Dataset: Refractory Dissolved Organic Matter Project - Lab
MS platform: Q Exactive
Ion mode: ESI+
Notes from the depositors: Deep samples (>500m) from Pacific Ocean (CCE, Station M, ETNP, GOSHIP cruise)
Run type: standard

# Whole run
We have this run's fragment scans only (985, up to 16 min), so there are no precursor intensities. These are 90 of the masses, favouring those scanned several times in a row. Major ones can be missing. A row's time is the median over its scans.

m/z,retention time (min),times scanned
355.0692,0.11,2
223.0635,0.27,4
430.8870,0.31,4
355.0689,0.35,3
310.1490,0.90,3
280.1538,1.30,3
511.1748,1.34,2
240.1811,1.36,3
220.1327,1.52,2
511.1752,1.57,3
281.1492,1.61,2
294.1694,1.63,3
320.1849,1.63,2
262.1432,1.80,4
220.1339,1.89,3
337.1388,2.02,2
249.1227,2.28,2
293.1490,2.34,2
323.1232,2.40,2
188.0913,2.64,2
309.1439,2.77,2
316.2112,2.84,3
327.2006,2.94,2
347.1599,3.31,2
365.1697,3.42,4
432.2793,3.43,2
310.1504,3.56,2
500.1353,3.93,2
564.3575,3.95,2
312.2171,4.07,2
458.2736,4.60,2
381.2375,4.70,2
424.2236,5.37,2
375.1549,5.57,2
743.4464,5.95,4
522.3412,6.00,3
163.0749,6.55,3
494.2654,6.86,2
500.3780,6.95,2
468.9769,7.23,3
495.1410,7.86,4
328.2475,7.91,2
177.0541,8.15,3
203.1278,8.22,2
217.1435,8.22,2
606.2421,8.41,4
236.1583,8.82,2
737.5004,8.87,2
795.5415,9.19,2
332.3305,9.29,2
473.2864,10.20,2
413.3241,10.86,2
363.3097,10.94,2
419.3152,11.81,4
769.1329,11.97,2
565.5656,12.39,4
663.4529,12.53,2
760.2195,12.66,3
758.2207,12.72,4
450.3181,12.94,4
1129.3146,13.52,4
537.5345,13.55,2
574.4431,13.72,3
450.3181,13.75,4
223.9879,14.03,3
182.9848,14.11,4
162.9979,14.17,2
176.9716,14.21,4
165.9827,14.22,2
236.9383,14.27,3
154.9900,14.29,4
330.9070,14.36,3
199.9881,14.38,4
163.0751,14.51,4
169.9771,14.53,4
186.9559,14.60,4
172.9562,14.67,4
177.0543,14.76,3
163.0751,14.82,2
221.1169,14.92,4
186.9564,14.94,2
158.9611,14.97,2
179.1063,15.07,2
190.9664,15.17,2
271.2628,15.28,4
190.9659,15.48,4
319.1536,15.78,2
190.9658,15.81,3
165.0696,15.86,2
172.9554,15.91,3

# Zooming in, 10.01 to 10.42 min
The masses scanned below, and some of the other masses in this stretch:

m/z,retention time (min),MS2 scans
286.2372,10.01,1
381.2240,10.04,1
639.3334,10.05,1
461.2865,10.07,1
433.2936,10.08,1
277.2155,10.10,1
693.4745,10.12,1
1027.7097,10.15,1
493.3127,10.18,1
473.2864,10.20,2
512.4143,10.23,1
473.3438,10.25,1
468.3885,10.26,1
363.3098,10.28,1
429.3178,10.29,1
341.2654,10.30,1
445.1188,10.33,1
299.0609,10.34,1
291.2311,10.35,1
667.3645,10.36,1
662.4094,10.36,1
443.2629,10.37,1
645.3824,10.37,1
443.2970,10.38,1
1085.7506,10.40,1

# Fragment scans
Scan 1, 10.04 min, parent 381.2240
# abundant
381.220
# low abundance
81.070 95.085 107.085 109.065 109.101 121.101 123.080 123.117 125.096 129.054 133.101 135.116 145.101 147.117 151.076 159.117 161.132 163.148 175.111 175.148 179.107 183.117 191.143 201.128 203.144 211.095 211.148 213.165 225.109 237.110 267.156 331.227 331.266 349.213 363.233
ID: Low-mass fragments fit 161.132 C12H17+, 145.101 C11H13+, 135.116 C10H15+, 129.054 C6H9O3+, 125.096 C8H13O+, 123.080 C8H11O+, 121.101 C9H13+, 109.101 C8H13+, 109.065 C7H9O+, 107.085 C8H11+, 95.085 C7H11+, 81.070 C6H9+.

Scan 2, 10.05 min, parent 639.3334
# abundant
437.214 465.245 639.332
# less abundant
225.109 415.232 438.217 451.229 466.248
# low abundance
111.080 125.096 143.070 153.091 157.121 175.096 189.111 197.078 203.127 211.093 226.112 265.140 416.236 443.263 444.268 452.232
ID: Likely formula C31H52O12 ([M+Na]+, ion C31H52NaO12+).
Peaks: 197.078 = C8H14NaO4+; 203.127 = C10H19O4+; 225.109 = C10H18NaO4+; 415.232 = C21H35O8+; 437.214 = C21H34NaO8+; 443.263 = C23H39O8+ loss of C8H13NaO4; 451.229 = C22H36NaO8+ loss of C9H16O4; 465.245 = C23H38NaO8+ loss of C8H14O4; 639.332 = C31H52NaO12+ (precursor)

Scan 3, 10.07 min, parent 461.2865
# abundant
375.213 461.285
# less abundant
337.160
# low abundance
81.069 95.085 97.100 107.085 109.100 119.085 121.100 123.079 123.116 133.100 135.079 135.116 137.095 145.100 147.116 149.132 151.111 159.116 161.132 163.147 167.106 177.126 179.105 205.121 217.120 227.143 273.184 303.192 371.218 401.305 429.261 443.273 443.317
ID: Likely formula C25H42O6 ([M+Na]+, ion C25H42NaO6+).
Peaks: 81.069 = C6H9+; 95.085 = C7H11+; 97.100 = C7H13+; 107.085 = C8H11+; 109.100 = C8H13+; 121.100 = C9H13+; 123.079 = C8H11O+; 123.116 = C9H15+; 133.100 = C10H13+; 135.116 = C10H15+; 137.095 = C9H13O+; 145.100 = C11H13+; 147.116 = C11H15+; 159.116 = C12H15+; 161.132 = C12H17+; 303.192 = C17H28NaO3+ loss of C8H14O3; 337.160 = C16H26NaO6+ loss of C9H16; 371.218 = C21H32NaO4+ loss of C4H10O2; 375.213 = C20H32NaO5+ loss of C5H10O; 461.285 = C25H42NaO6+ (precursor)
Candidates for C25H42O6 [M+Na]+, with the chance of each: Herboxidiene, COC(C(C)O)C(C)C1OC1(C)CC(C)C=CC=C(C)C1OC(CC(=O)O)CCC1C 11%; none of these 89%

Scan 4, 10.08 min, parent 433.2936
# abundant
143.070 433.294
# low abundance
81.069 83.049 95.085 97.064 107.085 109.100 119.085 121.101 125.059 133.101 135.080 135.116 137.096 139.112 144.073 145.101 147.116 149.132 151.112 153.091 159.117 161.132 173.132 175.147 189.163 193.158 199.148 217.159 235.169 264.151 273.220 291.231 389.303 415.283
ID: Ion formula C26H41O5+; adduct and structure open.
Peaks: 83.049 = C5H7O+; 95.085 = C7H11+; 119.085 = C9H11+; 121.101 = C9H13+; 125.059 = C7H9O2+; 133.101 = C10H13+; 135.080 = C9H11O+; 135.116 = C10H15+; 143.070 = C7H11O3+; 159.117 = C12H15+; 161.132 = C12H17+; 175.147 = C13H19+; 273.220 = C19H29O+ loss of C7H12O4; 433.294 = C26H41O5+ (precursor)

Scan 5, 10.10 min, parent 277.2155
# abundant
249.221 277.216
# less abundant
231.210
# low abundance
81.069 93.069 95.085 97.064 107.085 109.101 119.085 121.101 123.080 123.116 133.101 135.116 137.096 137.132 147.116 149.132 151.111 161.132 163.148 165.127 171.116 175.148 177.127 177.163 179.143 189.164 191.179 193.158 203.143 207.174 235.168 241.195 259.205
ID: Ion formula C18H29O2+; adduct and structure open.
Peaks: 81.069 = C6H9+ loss of C12H20O2; 93.069 = C7H9+ loss of C11H20O2; 95.085 = C7H11+ loss of C11H18O2; 107.085 = C8H11+ loss of C10H18O2; 109.101 = C8H13+ loss of C10H16O2; 121.101 = C9H13+ loss of C9H16O2; 123.116 = C9H15+ loss of C9H14O2; 133.101 = C10H13+ loss of C8H16O2; 135.116 = C10H15+ loss of C8H14O2; 137.096 = C9H13O+ loss of C9H16O; 147.116 = C11H15+ loss of C7H14O2; 149.132 = C11H17+ loss of C7H12O2; 151.111 = C10H15O+ loss of C8H14O; 161.132 = C12H17+ loss of C6H12O2; 163.148 = C12H19+ loss of C6H10O2; 165.127 = C11H17O+ loss of C7H12O; 175.148 = C13H19+ loss of C5H10O2; 177.163 = C13H21+ loss of C5H8O2; 179.143 = C12H19O+ loss of C6H10O; 193.158 = C13H21O+ loss of C5H8O; 203.143 = C14H19O+ loss of C4H10O; 231.210 = C17H27+ loss of CH2O2; 241.195 = C18H25+ loss of 2 H2O; 249.221 = C17H29O+ loss of CO; 259.205 = C18H27O+ loss of H2O; 277.216 = C18H29O2+ (precursor)

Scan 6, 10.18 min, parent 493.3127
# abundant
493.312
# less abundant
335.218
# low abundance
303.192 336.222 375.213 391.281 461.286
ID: Likely formula C26H46O7 ([M+Na]+, ion C26H46NaO7+).
Peaks: 335.218 = C18H32NaO4+ loss of C8H14O3; 461.286 = C25H42NaO6+ loss of CH4O; 493.312 = C26H46NaO7+ (precursor)

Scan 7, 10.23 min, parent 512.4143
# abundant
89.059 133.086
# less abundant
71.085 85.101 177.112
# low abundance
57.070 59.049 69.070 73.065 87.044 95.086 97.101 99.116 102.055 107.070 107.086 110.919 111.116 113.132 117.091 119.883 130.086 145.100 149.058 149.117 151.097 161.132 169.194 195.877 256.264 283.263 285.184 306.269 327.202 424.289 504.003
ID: Ion formula C26H58NO8+; adduct and structure open. Class: Organooxygen compounds.
Peaks: 57.070 = C4H9+; 71.085 = C5H11+; 73.065 = C4H9O+; 85.101 = C6H13+; 89.059 = C4H9O2+; 107.070 = C4H11O3+; 111.116 = C8H15+; 117.091 = C6H13O2+; 133.086 = C6H13O3+; 177.112 = C8H17O4+

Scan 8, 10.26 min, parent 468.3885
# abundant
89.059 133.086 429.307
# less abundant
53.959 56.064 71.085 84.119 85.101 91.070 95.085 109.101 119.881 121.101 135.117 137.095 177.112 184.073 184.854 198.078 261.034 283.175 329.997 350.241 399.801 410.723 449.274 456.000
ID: Tentatively Hexaethylene glycol monododecyl ether, CCCCCCCCCCCCOCCOCCOCCOCCOCCOCCO or a related isomer (C24H50O7, [M+NH4]+). Class: Organooxygen compounds. This scan alone may not settle the call.
Peaks: 71.085 = C5H11+; 85.101 = C6H13+; 95.085 = C7H11+; 109.101 = C8H13+; 121.101 = C9H13+; 135.117 = C10H15+; 137.095 = C9H13O+

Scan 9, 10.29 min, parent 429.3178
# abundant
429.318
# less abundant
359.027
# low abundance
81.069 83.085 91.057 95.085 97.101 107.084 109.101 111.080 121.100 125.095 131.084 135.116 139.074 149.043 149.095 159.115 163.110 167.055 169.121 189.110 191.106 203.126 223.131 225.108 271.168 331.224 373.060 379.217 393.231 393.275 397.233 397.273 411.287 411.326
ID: Ion formula C22H46NaO6+; adduct and structure open. Another ion of the same compound would help confirm this.

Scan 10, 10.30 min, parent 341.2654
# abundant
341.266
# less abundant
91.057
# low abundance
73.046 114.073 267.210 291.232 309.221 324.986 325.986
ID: Ion formula C18H38NaO4+; adduct and structure open. Another ion of the same compound would help confirm this.

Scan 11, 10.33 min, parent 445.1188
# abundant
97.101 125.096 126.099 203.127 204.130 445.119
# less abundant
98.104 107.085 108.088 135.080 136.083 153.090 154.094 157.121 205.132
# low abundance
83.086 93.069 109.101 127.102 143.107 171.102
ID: Tentatively alacepril, CC(=O)SCC(C)C(=O)N1CCCC1C(=O)NC(Cc1ccccc1)C(=O)O or a related isomer (C20H26N2O5S, [M+K]+). This scan alone may not settle the call.
Peaks: 83.086 = C6H11+; 93.069 = C7H9+; 97.101 = C7H13+; 107.085 = C8H11+; 109.101 = C8H13+; 125.096 = C8H13O+; 135.080 = C9H11O+; 143.107 = C8H15O2+; 153.090 = C9H13O2+; 157.121 = C9H17O2+; 171.102 = C9H15O3+; 203.127 = C10H19O4+; 445.119 = C20H26KN2O5S+ (precursor)

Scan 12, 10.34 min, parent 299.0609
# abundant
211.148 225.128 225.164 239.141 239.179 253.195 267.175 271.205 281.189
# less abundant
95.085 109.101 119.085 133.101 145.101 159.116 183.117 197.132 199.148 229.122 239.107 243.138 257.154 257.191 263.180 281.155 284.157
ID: Ion formula probably C9H15O11+. Possibly formed in the source.

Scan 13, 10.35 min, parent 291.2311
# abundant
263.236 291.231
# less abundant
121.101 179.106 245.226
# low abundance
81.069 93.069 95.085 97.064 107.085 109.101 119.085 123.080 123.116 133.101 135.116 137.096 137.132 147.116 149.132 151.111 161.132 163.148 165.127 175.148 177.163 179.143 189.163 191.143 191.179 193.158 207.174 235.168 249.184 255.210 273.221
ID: Ion formula C19H31O2+; adduct and structure open.
Peaks: 81.069 = C6H9+; 93.069 = C7H9+ loss of C12H22O2; 95.085 = C7H11+ loss of C12H20O2; 107.085 = C8H11+ loss of C11H20O2; 109.101 = C8H13+ loss of C11H18O2; 119.085 = C9H11+ loss of C10H20O2; 121.101 = C9H13+ loss of C10H18O2; 123.116 = C9H15+ loss of C10H16O2; 133.101 = C10H13+ loss of C9H18O2; 135.116 = C10H15+ loss of C9H16O2; 137.096 = C9H13O+ loss of C10H18O; 147.116 = C11H15+ loss of C8H16O2; 149.132 = C11H17+ loss of C8H14O2; 151.111 = C10H15O+ loss of C9H16O; 161.132 = C12H17+ loss of C7H14O2; 163.148 = C12H19+ loss of C7H12O2; 165.127 = C11H17O+ loss of C8H14O; 175.148 = C13H19+ loss of C6H12O2; 177.163 = C13H21+ loss of C6H10O2; 179.106 = C11H15O2+ loss of C8H16; 179.143 = C12H19O+ loss of C7H12O; 193.158 = C13H21O+ loss of C6H10O; 207.174 = C14H23O+ loss of C5H8O; 235.168 = C15H23O2+ loss of C4H8; 245.226 = C18H29+ loss of CH2O2; 249.184 = C16H25O2+ loss of C3H6; 255.210 = C19H27+ loss of 2 H2O; 263.236 = C18H31O+ loss of CO; 273.221 = C19H29O+ loss of H2O; 291.231 = C19H31O2+ (precursor)

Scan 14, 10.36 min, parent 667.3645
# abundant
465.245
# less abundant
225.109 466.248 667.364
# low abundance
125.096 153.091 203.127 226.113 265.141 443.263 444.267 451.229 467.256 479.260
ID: Likely formula C33H56O12 ([M+Na]+, ion C33H56NaO12+). Class: Glycerolipids.
Peaks: 203.127 = C10H19O4+; 225.109 = C10H18NaO4+; 443.263 = C23H39O8+; 465.245 = C23H38NaO8+; 667.364 = C33H56NaO12+ (precursor)
Candidates for C33H56O12 [M+Na]+, with the chance of each: COC(=O)CCCCCCCC(=O)OCC(COC(=O)CCCCCCCC(=O)OC)OC(=O)CCCCCCCC(=O)OC (in silico) 20%; none of these 80%

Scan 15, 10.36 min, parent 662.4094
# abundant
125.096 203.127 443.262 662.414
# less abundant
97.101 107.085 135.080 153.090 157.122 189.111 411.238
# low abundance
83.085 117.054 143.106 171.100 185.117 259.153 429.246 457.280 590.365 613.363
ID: Appears at about the same time as scan 14, and together they fit one molecule, C33H56O12, as [M+Na]+ there and [M+NH4]+ here. That would make the ion C33H60NO12+.
Peaks: 83.085 = C6H11+; 97.101 = C7H13+; 107.085 = C8H11+; 117.054 = C5H9O3+; 125.096 = C8H13O+; 135.080 = C9H11O+; 143.106 = C8H15O2+; 153.090 = C9H13O2+; 157.122 = C9H17O2+; 171.100 = C9H15O3+; 185.117 = C10H17O3+; 189.111 = C9H17O4+; 203.127 = C10H19O4+; 259.153 = C13H23O5+; 429.246 = C22H37O8+; 443.262 = C23H39O8+; 590.365 = C33H52NO8+; 662.414 = C33H60NO12+ (precursor)
Candidates for C33H56O12 [M+NH4]+, with the chance of each: COC(=O)CCCCCCCC(=O)OCC(COC(=O)CCCCCCCC(=O)OC)OC(=O)CCCCCCCC(=O)OC (in silico) 17%; none of these 83%

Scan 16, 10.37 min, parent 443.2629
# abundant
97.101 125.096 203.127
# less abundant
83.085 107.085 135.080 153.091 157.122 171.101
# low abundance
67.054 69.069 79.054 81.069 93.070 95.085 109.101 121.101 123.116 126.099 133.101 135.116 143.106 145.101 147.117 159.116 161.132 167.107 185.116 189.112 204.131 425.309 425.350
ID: Likely formula C23H38O8 ([M+H]+, ion C23H39O8+).
Peaks: 81.069 = C6H9+; 83.085 = C6H11+; 93.070 = C7H9+; 97.101 = C7H13+; 107.085 = C8H11+; 109.101 = C8H13+; 121.101 = C9H13+; 125.096 = C8H13O+; 135.080 = C9H11O+; 143.106 = C8H15O2+; 153.091 = C9H13O2+; 157.122 = C9H17O2+; 171.101 = C9H15O3+; 203.127 = C10H19O4+

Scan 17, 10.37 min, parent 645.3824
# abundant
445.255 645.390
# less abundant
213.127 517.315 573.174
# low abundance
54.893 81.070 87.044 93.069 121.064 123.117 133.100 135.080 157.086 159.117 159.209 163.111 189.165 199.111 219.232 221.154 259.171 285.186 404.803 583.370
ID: Appears at about the same time as scan 14, and the two masses fit one molecule, C33H56O12, as [M+Na]+ there and [M+H]+ here. From this scan alone: Low-mass fragments fit 163.111 C11H15O+, 157.086 C8H13O3+, 135.080 C9H11O+, 93.069 C7H9+, 87.044 C4H7O2+, 81.070 C6H9+.

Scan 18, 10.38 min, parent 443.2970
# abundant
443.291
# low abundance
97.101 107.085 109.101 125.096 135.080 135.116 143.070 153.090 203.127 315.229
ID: Formula candidates: C22H44NaO7+ 0.50. The first would be C22H44O7 as [M+Na]+. Under C22H44NaO7+: assigned product ions: 203.127 C10H19O4+, 153.090 C9H13O2+, 143.070 C7H11O3+, 135.116 C10H15+, 135.080 C9H11O+, 125.096 C8H13O+, 109.101 C8H13+, 107.085 C8H11+, 97.101 C7H13+.

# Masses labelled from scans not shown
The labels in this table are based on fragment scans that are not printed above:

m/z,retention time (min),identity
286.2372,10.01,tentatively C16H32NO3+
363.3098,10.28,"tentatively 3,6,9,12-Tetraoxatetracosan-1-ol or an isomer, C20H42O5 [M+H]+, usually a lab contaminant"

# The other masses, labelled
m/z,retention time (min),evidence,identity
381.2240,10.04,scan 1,unknown
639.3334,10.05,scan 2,probably C31H52O12 [M+Na]+
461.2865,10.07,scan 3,probably C25H42O6 [M+Na]+
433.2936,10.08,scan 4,C26H41O5+
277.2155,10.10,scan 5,C18H29O2+
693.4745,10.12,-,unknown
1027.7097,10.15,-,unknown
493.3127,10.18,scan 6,probably C26H46O7 [M+Na]+
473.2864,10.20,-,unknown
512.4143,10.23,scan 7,C26H58NO8+
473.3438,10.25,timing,"probably [M+Na]+ of the molecule that gives 468.3885 (tentatively Hexaethylene glycol monododecyl ether or an isomer), usually a lab contaminant"
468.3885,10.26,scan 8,"tentatively Hexaethylene glycol monododecyl ether or an isomer, C24H50O7 [M+NH4]+, usually a lab contaminant"
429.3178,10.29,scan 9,probably C22H46NaO6+
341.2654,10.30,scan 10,probably C18H38NaO4+
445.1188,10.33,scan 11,"tentatively alacepril or an isomer, C20H26N2O5S [M+K]+"
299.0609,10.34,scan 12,tentatively C9H15O11+
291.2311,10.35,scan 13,C19H31O2+
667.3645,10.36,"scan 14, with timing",probably [M+Na]+ of the molecule that gives 662.4094 (C33H56O12)
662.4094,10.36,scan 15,probably C33H56O12 [M+NH4]+
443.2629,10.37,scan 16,probably C23H38O8 [M+H]+
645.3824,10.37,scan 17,unknown
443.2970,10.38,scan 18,unknown
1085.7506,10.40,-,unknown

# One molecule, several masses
- At 10.26 min, 2 masses probably come from one molecule, tentatively Hexaethylene glycol monododecyl ether or an isomer (C24H50O7), usually a lab contaminant: 468.3885 [M+NH4]+ and 473.3438 [M+Na]+.
- At 10.36 min, 2 masses probably come from one molecule, C33H56O12: 662.4094 [M+NH4]+ and 667.3645 [M+Na]+.